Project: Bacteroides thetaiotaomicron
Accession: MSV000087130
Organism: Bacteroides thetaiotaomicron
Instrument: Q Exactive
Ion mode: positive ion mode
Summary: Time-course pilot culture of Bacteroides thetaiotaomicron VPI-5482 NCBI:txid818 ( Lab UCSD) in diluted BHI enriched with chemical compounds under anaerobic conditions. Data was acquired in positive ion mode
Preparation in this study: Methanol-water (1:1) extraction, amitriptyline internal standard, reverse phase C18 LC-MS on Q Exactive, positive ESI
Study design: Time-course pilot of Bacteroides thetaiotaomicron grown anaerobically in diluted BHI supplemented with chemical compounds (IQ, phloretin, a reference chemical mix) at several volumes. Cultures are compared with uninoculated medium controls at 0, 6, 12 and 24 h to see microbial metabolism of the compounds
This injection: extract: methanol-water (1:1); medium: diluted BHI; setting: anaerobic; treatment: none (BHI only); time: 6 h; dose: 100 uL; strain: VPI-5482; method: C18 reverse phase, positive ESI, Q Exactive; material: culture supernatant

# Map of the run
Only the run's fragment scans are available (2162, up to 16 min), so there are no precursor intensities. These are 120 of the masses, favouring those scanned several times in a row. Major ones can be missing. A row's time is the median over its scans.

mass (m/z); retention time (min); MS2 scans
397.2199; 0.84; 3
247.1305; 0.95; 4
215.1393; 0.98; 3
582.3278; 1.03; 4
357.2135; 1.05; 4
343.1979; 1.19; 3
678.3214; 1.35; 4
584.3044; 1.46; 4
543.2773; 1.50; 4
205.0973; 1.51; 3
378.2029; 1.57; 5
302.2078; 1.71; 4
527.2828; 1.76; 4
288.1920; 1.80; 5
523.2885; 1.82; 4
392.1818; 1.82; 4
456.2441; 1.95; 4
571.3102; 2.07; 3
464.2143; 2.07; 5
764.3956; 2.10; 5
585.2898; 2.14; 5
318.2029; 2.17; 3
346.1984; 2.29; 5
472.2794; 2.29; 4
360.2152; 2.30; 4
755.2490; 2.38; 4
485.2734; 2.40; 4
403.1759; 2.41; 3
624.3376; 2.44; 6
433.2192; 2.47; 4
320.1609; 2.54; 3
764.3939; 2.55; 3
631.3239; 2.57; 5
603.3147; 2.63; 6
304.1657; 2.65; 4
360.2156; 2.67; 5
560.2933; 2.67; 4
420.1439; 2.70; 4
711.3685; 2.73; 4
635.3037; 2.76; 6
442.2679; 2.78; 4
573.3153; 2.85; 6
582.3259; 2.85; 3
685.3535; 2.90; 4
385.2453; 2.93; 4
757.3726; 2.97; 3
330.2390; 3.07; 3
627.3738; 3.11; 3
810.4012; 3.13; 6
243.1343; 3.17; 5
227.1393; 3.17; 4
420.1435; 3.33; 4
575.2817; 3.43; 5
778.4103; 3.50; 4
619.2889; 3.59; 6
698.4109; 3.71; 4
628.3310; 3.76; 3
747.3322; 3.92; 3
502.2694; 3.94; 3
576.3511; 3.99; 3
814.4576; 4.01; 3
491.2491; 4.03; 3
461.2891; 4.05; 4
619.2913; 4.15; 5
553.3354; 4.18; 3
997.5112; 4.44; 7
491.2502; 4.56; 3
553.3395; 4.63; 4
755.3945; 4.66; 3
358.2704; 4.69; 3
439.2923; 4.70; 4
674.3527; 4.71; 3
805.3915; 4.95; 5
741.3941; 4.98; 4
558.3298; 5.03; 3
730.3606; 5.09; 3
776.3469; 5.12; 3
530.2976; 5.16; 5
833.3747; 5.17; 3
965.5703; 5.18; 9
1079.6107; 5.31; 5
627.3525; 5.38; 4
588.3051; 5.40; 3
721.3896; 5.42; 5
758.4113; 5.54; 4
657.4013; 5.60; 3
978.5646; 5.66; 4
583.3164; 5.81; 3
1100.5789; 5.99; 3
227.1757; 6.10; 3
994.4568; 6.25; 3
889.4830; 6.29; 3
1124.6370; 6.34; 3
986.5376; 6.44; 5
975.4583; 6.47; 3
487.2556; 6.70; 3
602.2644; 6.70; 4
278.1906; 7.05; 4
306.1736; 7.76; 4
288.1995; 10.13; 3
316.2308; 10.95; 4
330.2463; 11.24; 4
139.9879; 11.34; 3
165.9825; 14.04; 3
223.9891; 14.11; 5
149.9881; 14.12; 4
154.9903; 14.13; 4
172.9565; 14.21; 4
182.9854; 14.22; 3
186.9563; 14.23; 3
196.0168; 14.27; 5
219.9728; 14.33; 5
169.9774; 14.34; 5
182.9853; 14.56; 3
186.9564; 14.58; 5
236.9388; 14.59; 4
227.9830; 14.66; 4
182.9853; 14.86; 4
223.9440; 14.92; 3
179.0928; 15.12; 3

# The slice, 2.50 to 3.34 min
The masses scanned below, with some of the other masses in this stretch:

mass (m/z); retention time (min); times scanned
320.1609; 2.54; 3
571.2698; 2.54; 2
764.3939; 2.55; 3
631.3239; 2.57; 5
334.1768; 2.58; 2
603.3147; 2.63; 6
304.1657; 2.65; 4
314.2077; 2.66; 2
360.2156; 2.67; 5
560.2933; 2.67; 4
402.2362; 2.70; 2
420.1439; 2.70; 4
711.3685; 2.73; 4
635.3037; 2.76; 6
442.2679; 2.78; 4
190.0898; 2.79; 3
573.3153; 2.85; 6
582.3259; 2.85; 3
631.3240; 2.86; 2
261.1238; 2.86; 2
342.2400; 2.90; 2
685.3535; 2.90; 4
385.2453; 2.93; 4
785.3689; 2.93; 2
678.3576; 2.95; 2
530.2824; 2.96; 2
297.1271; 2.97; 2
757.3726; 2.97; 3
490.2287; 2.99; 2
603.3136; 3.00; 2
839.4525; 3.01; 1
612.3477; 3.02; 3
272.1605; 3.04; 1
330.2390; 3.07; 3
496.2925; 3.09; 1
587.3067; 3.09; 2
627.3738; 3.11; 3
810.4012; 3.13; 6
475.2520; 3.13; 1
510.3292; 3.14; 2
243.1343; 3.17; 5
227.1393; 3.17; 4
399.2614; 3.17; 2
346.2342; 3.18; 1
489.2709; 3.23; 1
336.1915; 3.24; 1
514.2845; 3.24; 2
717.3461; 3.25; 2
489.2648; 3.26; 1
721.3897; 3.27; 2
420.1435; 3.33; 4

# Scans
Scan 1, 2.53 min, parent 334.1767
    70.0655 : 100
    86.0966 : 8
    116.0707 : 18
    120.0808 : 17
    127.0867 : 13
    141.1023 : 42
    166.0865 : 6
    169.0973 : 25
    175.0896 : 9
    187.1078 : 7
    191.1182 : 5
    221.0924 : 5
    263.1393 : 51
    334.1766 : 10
[M+H]+ of C17H23N3O4; a weak lead is Ala-Phe-Pro, CC(N)C(=O)NC(Cc1ccccc1)C(=O)N1CCCC1C(=O)O or something close to it. Confidence 0.52.
Fragment ions: m/z 70.0655 C4H8N+; m/z 86.0966 C5H12N+; m/z 116.0707 C5H10NO2+; m/z 120.0808 C8H10N+; m/z 127.0867 C6H11N2O+; m/z 141.1023 C7H13N2O+; m/z 166.0865 C9H12NO2+; m/z 169.0973 C8H13N2O2+; m/z 187.1078 C8H15N2O3+; m/z 191.1182 C11H15N2O+; m/z 221.0924 C11H13N2O3+; m/z 263.1393 C14H19N2O3+; m/z 334.1766 precursor
Chance of each structure for C17H23N3O4 [M+H]+: Ala-Phe-Pro, CC(N)C(=O)NC(Cc1ccccc1)C(=O)N1CCCC1C(=O)O, p=26%; Ala-Pro-Phe, CC(N)C(=O)N1CCCC1C(=O)NC(Cc1ccccc1)C(=O)O, p=22%; something else, p=52%

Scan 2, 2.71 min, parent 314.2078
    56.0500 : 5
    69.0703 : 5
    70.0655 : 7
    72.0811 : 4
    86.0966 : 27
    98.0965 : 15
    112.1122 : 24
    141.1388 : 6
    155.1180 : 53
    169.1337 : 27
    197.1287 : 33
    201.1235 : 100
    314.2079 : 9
Ion C15H28N3O4+, likely [M+H]+ of C15H27N3O4; structure open. Confidence 0.78. Likely class: Carboxylic acids and derivatives.
Fragment ions: m/z 56.0500 C3H6N+; m/z 69.0703 C5H9+; m/z 70.0655 C4H8N+; m/z 72.0811 C4H10N+; m/z 86.0966 C5H12N+; m/z 98.0965 C6H12N+; m/z 112.1122 C7H14N+; m/z 141.1388 C8H17N2+; m/z 155.1180 C8H15N2O+; m/z 169.1337 C9H17N2O+; m/z 197.1287 C10H17N2O2+; m/z 201.1235 C9H17N2O3+; m/z 314.2079 precursor

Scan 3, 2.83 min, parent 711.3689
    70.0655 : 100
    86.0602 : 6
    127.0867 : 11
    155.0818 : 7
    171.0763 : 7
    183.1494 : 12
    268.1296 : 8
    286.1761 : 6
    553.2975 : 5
Ion C31H51N8O11+, likely [M+H]+ of C31H50N8O11; structure open. Confidence 0.86. Likely class: Polypeptides.
Fragment ions: m/z 70.0655 C4H8N+; m/z 86.0602 C4H8NO+; m/z 127.0867 C6H11N2O+; m/z 155.0818 C7H11N2O2+; m/z 171.0763 C7H11N2O3+; m/z 183.1494 C10H19N2O+; m/z 268.1296 C12H18N3O4+; m/z 286.1761 C13H24N3O4+; m/z 553.2975 C25H41N6O8+

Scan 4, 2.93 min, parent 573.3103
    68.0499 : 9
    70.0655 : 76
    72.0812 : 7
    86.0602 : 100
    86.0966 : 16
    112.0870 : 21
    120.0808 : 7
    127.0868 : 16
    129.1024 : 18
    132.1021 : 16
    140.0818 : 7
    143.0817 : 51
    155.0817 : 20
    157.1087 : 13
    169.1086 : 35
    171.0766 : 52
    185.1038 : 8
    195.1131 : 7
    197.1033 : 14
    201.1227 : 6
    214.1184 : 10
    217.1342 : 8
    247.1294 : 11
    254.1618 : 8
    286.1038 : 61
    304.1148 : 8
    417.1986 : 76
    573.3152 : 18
Ranked ion formulas (unconfirmed): C21H45N6O12+ 0.28. By mass alone: 171.0766 C7H11N2O3+, 169.1086 C7H13N4O+, 157.1087 C6H13N4O+, 155.0817 C7H11N2O2+, 143.0817 C6H11N2O2+, 140.0818 C6H10N3O+, 132.1021 C6H14NO2+, 129.1024 C6H13N2O+, 127.0868 C6H11N2O+, 120.0808 C8H10N+, 112.0870 C5H10N3+, 86.0966 C5H12N+, 86.0602 C4H8NO+, 72.0812 C4H10N+, 70.0655 C4H8N+, 68.0499 C4H6N+. Commonly read as 86.0966 (leucine or isoleucine immonium), 70.0655 (proline immonium), though other structures fit.

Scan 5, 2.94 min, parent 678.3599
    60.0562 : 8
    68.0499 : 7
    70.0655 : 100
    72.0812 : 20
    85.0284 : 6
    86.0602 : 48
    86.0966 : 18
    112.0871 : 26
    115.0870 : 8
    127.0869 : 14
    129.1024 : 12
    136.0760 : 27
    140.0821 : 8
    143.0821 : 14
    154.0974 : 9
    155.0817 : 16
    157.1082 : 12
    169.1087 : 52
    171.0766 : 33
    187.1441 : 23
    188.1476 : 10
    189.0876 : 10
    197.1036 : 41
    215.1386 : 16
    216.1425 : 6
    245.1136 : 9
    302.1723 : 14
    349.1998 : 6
Best ion formula, uncertain: C30H48N9O9+. Confidence 0.69.
Fragment ions: m/z 68.0499 C4H6N+; m/z 70.0655 C4H8N+; m/z 72.0812 C4H10N+; m/z 85.0284 C4H5O2+; m/z 86.0602 C4H8NO+; m/z 86.0966 C5H12N+; m/z 112.0871 C5H10N3+; m/z 115.0870 C5H11N2O+; m/z 127.0869 C6H11N2O+; m/z 129.1024 C6H13N2O+; m/z 136.0760 C8H10NO+; m/z 140.0821 C6H10N3O+; m/z 143.0821 C6H11N2O2+; m/z 154.0974 C7H12N3O+; m/z 155.0817 C7H11N2O2+; m/z 157.1082 C6H13N4O+; m/z 169.1087 C7H13N4O+; m/z 171.0766 C7H11N2O3+; m/z 187.1441 C9H19N2O2+; m/z 197.1036 C8H13N4O2+; m/z 215.1386 C10H19N2O3+; m/z 245.1136 C10H17N2O5+
Chance of each structure for C30H47N9O9 [M+H]+: CC(C)CC(NC(=O)CNC(=O)C1CC(O)CN1C(=O)C(Cc1ccc(O)cc1)NC(=O)CNC(=O)C(N)CCCNC(=N)N)C(=O)O (in silico), p=11%; something else, p=89%

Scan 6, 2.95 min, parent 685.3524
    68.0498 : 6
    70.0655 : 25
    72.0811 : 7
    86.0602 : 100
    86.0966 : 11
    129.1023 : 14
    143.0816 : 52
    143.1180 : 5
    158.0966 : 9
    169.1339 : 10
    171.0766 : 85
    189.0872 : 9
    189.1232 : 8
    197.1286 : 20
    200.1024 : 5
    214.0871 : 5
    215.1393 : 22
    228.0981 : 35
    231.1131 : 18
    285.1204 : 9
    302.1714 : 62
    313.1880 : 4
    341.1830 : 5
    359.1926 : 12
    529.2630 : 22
By mass alone: 171.0766 C7H11N2O3+, 169.1339 C9H17N2O+, 158.0966 C11H12N+, 143.0816 C6H11N2O2+, 129.1023 C6H13N2O+, 86.0966 C5H12N+, 86.0602 C4H8NO+, 72.0811 C4H10N+, 70.0655 C4H8N+, 68.0498 C4H6N+. Commonly read as 70.0655 (proline immonium), though other structures fit.

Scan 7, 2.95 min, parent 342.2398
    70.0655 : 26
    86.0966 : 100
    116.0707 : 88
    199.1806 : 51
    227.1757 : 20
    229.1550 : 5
[M+H]+ of C17H31N3O4; a weak lead is Ile-Ile-Pro, CCC(C)C(N)C(=O)NC(C(=O)N1CCCC1C(=O)O)C(C)CC or something close to it. Confidence 0.53. Likely class: Carboxylic acids and derivatives.
Fragment ions: m/z 70.0655 C4H8N+; m/z 86.0966 C5H12N+; m/z 116.0707 C5H10NO2+; m/z 199.1806 C11H23N2O+; m/z 227.1757 C12H23N2O2+; m/z 229.1550 C11H21N2O3+
Chance of each structure for C17H31N3O4 [M+H]+: Ile-Ile-Pro, CCC(C)C(N)C(=O)NC(C(=O)N1CCCC1C(=O)O)C(C)CC, p=25%; Ile-Leu-Pro, CCC(C)C(N)C(=O)NC(CC(C)C)C(=O)N1CCCC1C(=O)O, p=8%; Leu-Ile-Pro, CCC(C)C(NC(=O)C(N)CC(C)C)C(=O)N1CCCC1C(=O)O, p=5%; Leu-Leu-Pro, CC(C)CC(N)C(=O)NC(CC(C)C)C(=O)N1CCCC1C(=O)O, p=5%; something else, p=57%

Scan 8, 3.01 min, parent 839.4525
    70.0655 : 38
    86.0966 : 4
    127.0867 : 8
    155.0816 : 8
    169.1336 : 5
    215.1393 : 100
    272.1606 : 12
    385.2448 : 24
By mass alone: 155.0816 C7H11N2O2+, 127.0867 C6H11N2O+, 70.0655 C4H8N+. Commonly read as 70.0655 (proline immonium), though other structures fit.

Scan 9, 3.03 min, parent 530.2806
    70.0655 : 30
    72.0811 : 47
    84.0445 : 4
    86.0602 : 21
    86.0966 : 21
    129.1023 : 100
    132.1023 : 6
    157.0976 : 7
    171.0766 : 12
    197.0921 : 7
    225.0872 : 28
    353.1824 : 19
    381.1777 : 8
By mass alone: 171.0766 C7H11N2O3+, 157.0976 C7H13N2O2+, 132.1023 C6H14NO2+, 129.1023 C6H13N2O+, 86.0966 C5H12N+, 86.0602 C4H8NO+, 72.0811 C4H10N+, 70.0655 C4H8N+. Commonly read as 86.0966 (leucine or isoleucine immonium), 70.0655 (proline immonium), though other structures fit.

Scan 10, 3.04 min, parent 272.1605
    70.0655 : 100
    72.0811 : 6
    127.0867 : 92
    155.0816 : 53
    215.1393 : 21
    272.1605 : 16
[M+H]+ of C12H21N3O4; a weak lead is Gly-Pro-Val, CC(C)C(NC(=O)C1CCCN1C(=O)CN)C(=O)O or something close to it. Confidence 0.68. Likely class: Polypeptides.
Fragment ions: m/z 70.0655 C4H8N+; m/z 72.0811 C4H10N+; m/z 127.0867 C6H11N2O+; m/z 155.0816 C7H11N2O2+; m/z 215.1393 C10H19N2O3+; m/z 272.1605 precursor

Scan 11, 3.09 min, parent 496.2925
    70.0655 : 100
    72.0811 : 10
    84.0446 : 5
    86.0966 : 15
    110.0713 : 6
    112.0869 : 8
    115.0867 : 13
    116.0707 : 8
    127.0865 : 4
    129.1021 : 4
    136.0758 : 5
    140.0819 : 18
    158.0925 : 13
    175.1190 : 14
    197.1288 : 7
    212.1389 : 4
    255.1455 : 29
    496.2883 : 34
Ranked ion formulas (unconfirmed): C27H38N5O4+ 0.25. By mass alone: 158.0925 C6H12N3O2+, 140.0819 C6H10N3O+, 136.0758 C8H10NO+, 116.0707 C5H10NO2+, 115.0867 C5H11N2O+, 112.0869 C5H10N3+, 110.0713 C5H8N3+, 86.0966 C5H12N+, 72.0811 C4H10N+, 70.0655 C4H8N+. Commonly read as 86.0966 (leucine or isoleucine immonium), 70.0655 (proline immonium), though other structures fit.

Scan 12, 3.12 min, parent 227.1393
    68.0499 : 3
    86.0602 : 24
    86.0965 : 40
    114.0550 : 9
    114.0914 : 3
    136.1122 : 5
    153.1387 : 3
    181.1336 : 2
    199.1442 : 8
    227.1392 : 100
cyclo(L-Leu-L-4-Hyp), C11H18N2O3, [M+H]+, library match (level 2). SMILES CC(C)CC1NC(=O)C2CC(O)CN2C1=O Isomers are not excluded. (Organic acids and derivatives / Carboxylic acids and derivatives).
Fragment ions: m/z 68.0499 C4H6N+; m/z 86.0602 C4H8NO+; m/z 86.0965 C5H12N+; m/z 114.0550 C5H8NO2+; m/z 114.0914 C6H12NO+; m/z 136.1122 C9H14N+; m/z 153.1387 C9H17N2+; m/z 181.1336 C10H17N2O+; m/z 199.1442 C10H19N2O2+; m/z 227.1392 precursor

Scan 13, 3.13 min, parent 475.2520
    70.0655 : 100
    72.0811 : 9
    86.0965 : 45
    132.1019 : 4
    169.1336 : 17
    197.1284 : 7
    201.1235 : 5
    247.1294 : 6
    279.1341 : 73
Comes out with scan 12, and together they fit one molecule, C11H18N2O3, as [M+H]+ there and [2M+Na]+ here. That would make the ion C22H36N4NaO6+.
Fragment ions: m/z 70.0655 C4H8N+; m/z 72.0811 C4H10N+; m/z 86.0965 C5H12N+; m/z 132.1019 C6H14NO2+; m/z 169.1336 C9H17N2O+; m/z 197.1284 C10H17N2O2+; m/z 201.1235 C9H17N2O3+; m/z 247.1294 C10H19N2O5+; m/z 279.1341 C14H19N2O4+

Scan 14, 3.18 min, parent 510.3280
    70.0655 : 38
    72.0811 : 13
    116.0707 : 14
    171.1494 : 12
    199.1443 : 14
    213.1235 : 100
Likely CC(C)C(N)C(=O)NC(C(=O)NC(C(=O)N1CCCC1C(=O)N1CCCC1C(=O)O)C(C)C)C(C)C or a close isomer (C25H43N5O6, [M+H]+). Confidence 0.79. Likely class: Polypeptides.
Fragment ions: m/z 70.0655 C4H8N+; m/z 72.0811 C4H10N+; m/z 116.0707 C5H10NO2+; m/z 171.1494 C9H19N2O+; m/z 199.1443 C10H19N2O2+; m/z 213.1235 C10H17N2O3+

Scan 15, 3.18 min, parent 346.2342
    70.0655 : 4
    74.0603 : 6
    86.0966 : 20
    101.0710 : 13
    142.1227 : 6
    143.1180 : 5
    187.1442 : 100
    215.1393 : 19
Ion C16H32N3O5+, likely [M+H]+ of C16H31N3O5; structure open. Confidence 0.98. Likely class: Polypeptides.
Fragment ions: m/z 70.0655 C4H8N+; m/z 74.0603 C3H8NO+; m/z 86.0966 C5H12N+; m/z 101.0710 C4H9N2O+; m/z 142.1227 C8H16NO+; m/z 143.1180 C7H15N2O+; m/z 187.1442 C9H19N2O2+; m/z 215.1393 C10H19N2O3+
Chance of each structure for C16H31N3O5 [M+H]+: Thr-Ile-Ile, CCC(C)C(NC(=O)C(NC(=O)C(N)C(C)O)C(C)CC)C(=O)O, p=13%; Thr-Ile-Leu, CCC(C)C(NC(=O)C(N)C(C)O)C(=O)NC(CC(C)C)C(=O)O, p=7%; Thr-Leu-Ile, CCC(C)C(NC(=O)C(CC(C)C)NC(=O)C(N)C(C)O)C(=O)O, p=5%; something else, p=75%

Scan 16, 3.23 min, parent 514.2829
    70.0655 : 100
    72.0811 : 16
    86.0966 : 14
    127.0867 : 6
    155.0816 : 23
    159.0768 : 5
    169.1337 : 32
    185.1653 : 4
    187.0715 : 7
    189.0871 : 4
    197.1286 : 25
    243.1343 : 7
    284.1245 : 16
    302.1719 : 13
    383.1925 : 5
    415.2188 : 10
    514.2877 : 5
By mass alone: 169.1337 C9H17N2O+, 155.0816 C7H11N2O2+, 127.0867 C6H11N2O+, 86.0966 C5H12N+, 72.0811 C4H10N+, 70.0655 C4H8N+. Commonly read as 70.0655 (proline immonium), though other structures fit.

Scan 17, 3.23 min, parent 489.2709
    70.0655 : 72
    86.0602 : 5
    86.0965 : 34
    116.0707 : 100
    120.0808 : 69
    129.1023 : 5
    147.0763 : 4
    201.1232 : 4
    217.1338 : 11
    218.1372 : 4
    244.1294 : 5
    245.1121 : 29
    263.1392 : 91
Best ion formula, uncertain: C25H37N4O6+. Confidence 0.89.
Fragment ions: m/z 70.0655 C4H8N+; m/z 86.0602 C4H8NO+; m/z 86.0965 C5H12N+; m/z 116.0707 C5H10NO2+; m/z 120.0808 C8H10N+; m/z 129.1023 C6H13N2O+; m/z 147.0763 C5H11N2O3+; m/z 201.1232 C9H17N2O3+; m/z 217.1338 C13H17N2O+; m/z 244.1294 C10H18N3O4+; m/z 263.1392 C14H19N2O3+

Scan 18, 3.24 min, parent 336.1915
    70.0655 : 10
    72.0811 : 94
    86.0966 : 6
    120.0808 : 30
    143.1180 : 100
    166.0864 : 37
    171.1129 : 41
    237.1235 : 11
[M+H]+ of C17H25N3O4; a weak lead is Ala-Val-Phe, CC(N)C(=O)NC(C(=O)NC(Cc1ccccc1)C(=O)O)C(C)C or something close to it. Confidence 0.53. Likely class: Polypeptides.
Fragment ions: m/z 70.0655 C4H8N+; m/z 72.0811 C4H10N+; m/z 86.0966 C5H12N+; m/z 120.0808 C8H10N+; m/z 143.1180 C7H15N2O+; m/z 166.0864 C9H12NO2+; m/z 171.1129 C8H15N2O2+; m/z 237.1235 C12H17N2O3+
Chance of each structure for C17H25N3O4 [M+H]+: Ala-Val-Phe, CC(N)C(=O)NC(C(=O)NC(Cc1ccccc1)C(=O)O)C(C)C, p=25%; Val-Ala-Phe, CC(NC(=O)C(N)C(C)C)C(=O)NC(Cc1ccccc1)C(=O)O, p=7%; something else, p=68%

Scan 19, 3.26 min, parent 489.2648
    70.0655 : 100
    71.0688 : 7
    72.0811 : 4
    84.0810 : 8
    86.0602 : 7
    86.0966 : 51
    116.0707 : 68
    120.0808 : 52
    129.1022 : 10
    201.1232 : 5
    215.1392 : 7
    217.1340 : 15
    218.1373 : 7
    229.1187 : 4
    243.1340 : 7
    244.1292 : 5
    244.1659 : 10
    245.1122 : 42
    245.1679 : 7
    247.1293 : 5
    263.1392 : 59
By mass alone: 129.1022 C6H13N2O+, 120.0808 C8H10N+, 116.0707 C5H10NO2+, 86.0966 C5H12N+, 86.0602 C4H8NO+, 84.0810 C5H10N+, 70.0655 C4H8N+. Commonly read as 120.0808 (phenylalanine immonium), 86.0966 (leucine or isoleucine immonium), 70.0655 (proline immonium), though other structures fit.

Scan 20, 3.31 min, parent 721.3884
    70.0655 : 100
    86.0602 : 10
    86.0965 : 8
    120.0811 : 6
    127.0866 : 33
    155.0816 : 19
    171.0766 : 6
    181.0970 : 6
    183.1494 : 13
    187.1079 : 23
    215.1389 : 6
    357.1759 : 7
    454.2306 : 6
Best ion formula, uncertain: C33H53N8O10+. Confidence 0.59.
Fragment ions: m/z 70.0655 C4H8N+; m/z 86.0602 C4H8NO+; m/z 86.0965 C5H12N+; m/z 120.0811 C8H10N+; m/z 127.0866 C6H11N2O+; m/z 155.0816 C7H11N2O2+; m/z 171.0766 C7H11N2O3+; m/z 181.0970 C9H13N2O2+; m/z 183.1494 C10H19N2O+; m/z 187.1079 C8H15N2O3+; m/z 215.1389 C10H19N2O3+; m/z 454.2306 C20H32N5O7+

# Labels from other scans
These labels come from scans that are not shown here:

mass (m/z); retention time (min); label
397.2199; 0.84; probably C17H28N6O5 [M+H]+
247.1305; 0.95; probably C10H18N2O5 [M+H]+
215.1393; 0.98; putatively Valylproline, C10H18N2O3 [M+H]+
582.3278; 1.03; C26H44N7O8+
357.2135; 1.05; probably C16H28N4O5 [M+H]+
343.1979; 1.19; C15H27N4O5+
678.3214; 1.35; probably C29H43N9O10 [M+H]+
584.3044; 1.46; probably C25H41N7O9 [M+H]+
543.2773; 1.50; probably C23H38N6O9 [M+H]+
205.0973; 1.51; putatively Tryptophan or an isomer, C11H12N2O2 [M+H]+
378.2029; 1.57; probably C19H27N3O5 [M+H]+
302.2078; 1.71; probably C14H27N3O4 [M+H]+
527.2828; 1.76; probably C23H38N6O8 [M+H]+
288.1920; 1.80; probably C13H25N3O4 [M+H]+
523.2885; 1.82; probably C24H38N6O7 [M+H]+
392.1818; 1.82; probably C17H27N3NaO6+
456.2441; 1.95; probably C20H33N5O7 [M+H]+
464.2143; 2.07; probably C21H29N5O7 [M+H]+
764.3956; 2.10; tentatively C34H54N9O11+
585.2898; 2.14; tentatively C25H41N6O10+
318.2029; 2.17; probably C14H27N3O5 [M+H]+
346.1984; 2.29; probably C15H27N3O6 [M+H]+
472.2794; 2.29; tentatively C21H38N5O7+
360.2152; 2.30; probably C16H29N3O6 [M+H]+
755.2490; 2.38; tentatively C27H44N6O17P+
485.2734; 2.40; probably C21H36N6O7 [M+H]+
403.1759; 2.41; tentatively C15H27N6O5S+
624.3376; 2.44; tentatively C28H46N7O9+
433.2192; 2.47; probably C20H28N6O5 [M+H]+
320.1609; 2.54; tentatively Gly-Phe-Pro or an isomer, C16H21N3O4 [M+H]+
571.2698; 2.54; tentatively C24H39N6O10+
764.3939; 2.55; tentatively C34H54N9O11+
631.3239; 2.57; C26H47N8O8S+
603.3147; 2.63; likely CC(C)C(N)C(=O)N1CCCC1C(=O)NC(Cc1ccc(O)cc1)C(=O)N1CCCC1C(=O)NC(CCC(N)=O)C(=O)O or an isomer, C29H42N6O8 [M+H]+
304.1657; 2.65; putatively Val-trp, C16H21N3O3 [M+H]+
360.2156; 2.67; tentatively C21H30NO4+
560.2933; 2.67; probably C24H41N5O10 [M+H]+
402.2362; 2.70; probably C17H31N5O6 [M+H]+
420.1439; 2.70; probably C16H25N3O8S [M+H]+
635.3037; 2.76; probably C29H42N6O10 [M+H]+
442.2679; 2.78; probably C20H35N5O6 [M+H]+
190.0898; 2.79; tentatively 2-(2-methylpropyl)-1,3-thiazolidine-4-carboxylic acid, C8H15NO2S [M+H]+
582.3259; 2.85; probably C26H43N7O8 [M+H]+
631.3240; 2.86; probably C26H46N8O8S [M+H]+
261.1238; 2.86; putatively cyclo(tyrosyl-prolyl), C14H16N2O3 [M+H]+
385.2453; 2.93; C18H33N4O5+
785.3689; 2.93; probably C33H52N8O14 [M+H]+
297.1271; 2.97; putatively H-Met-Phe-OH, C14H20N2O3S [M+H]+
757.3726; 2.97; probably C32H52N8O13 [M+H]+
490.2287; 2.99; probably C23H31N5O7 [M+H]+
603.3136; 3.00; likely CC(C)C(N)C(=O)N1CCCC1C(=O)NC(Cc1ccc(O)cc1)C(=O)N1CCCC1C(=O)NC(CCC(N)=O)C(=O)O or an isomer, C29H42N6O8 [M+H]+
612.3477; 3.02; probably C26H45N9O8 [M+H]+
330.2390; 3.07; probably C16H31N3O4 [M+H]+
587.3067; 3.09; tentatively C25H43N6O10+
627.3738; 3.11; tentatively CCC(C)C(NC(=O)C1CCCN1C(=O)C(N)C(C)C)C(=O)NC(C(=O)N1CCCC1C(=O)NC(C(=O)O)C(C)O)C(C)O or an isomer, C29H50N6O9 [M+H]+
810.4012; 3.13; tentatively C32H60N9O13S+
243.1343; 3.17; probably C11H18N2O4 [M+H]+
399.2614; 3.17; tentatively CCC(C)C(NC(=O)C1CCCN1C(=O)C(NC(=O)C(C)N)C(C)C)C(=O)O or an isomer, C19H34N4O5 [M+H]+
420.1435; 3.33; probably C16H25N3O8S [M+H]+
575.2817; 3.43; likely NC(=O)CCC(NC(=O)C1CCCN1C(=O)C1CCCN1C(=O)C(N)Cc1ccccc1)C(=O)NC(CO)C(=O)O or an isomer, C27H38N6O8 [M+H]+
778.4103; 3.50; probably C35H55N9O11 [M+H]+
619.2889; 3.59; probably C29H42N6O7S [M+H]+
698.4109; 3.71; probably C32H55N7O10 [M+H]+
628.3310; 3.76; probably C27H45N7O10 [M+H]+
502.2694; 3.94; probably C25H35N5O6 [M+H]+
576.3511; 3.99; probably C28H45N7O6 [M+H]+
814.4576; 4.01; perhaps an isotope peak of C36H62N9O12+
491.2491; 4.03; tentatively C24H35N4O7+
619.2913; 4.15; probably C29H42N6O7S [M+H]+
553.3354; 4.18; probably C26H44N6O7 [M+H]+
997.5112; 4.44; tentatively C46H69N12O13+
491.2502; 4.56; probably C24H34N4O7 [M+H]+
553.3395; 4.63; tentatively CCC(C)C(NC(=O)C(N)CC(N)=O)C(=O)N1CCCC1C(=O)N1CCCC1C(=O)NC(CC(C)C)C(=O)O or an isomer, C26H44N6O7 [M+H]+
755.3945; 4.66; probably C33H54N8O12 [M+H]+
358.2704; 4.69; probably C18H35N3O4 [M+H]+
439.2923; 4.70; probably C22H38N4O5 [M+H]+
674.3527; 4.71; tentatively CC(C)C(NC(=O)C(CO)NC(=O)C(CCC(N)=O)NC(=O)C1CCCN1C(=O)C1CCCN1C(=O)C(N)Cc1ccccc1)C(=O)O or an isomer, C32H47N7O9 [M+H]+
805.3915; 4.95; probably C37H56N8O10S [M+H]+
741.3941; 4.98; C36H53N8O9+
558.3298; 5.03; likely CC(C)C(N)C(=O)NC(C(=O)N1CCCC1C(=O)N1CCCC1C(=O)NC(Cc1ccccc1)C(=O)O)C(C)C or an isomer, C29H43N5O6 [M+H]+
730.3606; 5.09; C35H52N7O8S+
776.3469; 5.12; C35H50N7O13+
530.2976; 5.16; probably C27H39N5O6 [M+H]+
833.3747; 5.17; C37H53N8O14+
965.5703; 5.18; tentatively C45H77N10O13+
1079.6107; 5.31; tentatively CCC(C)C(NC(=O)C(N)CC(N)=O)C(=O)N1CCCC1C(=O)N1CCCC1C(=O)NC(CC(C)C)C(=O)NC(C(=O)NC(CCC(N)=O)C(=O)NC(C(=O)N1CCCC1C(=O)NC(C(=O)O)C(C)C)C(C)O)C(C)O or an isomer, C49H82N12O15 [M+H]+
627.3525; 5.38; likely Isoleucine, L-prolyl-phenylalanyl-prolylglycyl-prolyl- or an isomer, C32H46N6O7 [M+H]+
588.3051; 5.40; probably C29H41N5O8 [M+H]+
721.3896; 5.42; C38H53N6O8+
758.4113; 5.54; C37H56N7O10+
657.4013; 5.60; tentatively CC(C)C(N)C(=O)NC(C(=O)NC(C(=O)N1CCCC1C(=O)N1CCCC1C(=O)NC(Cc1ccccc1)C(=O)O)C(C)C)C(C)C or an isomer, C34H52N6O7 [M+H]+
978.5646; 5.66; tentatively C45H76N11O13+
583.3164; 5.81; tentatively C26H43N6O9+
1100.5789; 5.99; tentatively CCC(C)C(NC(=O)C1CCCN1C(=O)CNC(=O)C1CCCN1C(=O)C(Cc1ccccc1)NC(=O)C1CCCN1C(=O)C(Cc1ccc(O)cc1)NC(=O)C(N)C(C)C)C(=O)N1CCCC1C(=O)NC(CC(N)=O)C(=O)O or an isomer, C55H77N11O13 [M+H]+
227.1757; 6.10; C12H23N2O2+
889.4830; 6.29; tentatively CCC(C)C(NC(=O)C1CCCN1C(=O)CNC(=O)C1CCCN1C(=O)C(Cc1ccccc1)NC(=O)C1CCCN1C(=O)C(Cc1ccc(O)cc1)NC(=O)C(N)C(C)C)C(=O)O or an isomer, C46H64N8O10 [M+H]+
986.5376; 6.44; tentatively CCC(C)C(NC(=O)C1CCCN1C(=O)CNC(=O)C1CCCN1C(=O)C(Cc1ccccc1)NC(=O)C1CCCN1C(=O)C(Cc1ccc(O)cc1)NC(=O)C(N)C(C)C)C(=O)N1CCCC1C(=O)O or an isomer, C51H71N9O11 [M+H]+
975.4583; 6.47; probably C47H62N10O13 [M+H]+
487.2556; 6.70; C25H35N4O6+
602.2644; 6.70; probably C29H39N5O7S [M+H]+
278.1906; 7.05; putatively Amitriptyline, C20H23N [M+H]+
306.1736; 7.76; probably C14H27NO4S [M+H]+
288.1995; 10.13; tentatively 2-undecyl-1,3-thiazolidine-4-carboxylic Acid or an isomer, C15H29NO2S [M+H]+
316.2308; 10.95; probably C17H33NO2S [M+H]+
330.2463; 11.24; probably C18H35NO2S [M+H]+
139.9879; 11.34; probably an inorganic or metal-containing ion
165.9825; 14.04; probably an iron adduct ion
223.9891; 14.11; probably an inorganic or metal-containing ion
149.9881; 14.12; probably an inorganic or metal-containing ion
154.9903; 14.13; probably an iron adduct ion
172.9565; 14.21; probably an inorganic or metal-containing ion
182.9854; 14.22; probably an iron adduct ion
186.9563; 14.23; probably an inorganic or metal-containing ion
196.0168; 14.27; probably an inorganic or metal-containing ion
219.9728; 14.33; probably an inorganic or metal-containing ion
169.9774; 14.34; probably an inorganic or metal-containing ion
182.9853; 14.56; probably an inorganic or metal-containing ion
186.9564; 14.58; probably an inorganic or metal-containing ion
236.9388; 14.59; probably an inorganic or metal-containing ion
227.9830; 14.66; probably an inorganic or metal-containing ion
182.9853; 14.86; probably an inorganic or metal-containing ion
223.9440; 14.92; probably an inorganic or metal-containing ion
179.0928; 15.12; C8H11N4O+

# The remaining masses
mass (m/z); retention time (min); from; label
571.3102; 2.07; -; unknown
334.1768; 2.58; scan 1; tentatively Ala-Phe-Pro or an isomer, C17H23N3O4 [M+H]+
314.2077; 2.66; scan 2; probably C15H27N3O4 [M+H]+
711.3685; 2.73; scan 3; probably C31H50N8O11 [M+H]+
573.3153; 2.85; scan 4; unknown
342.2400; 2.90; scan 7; tentatively Ile-Ile-Pro or an isomer, C17H31N3O4 [M+H]+
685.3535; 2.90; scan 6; unknown
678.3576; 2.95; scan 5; tentatively C30H48N9O9+
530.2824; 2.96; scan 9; unknown
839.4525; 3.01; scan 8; unknown
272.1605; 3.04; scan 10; tentatively Gly-Pro-Val or an isomer, C12H21N3O4 [M+H]+
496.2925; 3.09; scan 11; unknown
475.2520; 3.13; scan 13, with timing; probably [2M+Na]+ of the molecule that gives 227.1393 (putatively cyclo(L-Leu-L-4-Hyp) or an isomer)
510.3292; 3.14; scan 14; likely CC(C)C(N)C(=O)NC(C(=O)NC(C(=O)N1CCCC1C(=O)N1CCCC1C(=O)O)C(C)C)C(C)C or an isomer, C25H43N5O6 [M+H]+
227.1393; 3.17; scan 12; putatively cyclo(L-Leu-L-4-Hyp) or an isomer, C11H18N2O3 [M+H]+
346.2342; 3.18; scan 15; probably C16H31N3O5 [M+H]+
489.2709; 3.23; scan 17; tentatively C25H37N4O6+
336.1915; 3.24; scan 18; tentatively Ala-Val-Phe or an isomer, C17H25N3O4 [M+H]+
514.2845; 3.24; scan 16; unknown
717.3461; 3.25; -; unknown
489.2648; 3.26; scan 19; unknown
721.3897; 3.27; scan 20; tentatively C33H53N8O10+
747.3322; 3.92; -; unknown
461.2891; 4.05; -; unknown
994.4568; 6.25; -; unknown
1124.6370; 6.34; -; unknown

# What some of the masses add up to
- At 3.17 min, 2 masses probably come from one molecule, putatively cyclo(L-Leu-L-4-Hyp) or an isomer (C11H18N2O3): 227.1393 [M+H]+ and 475.2520 [2M+Na]+.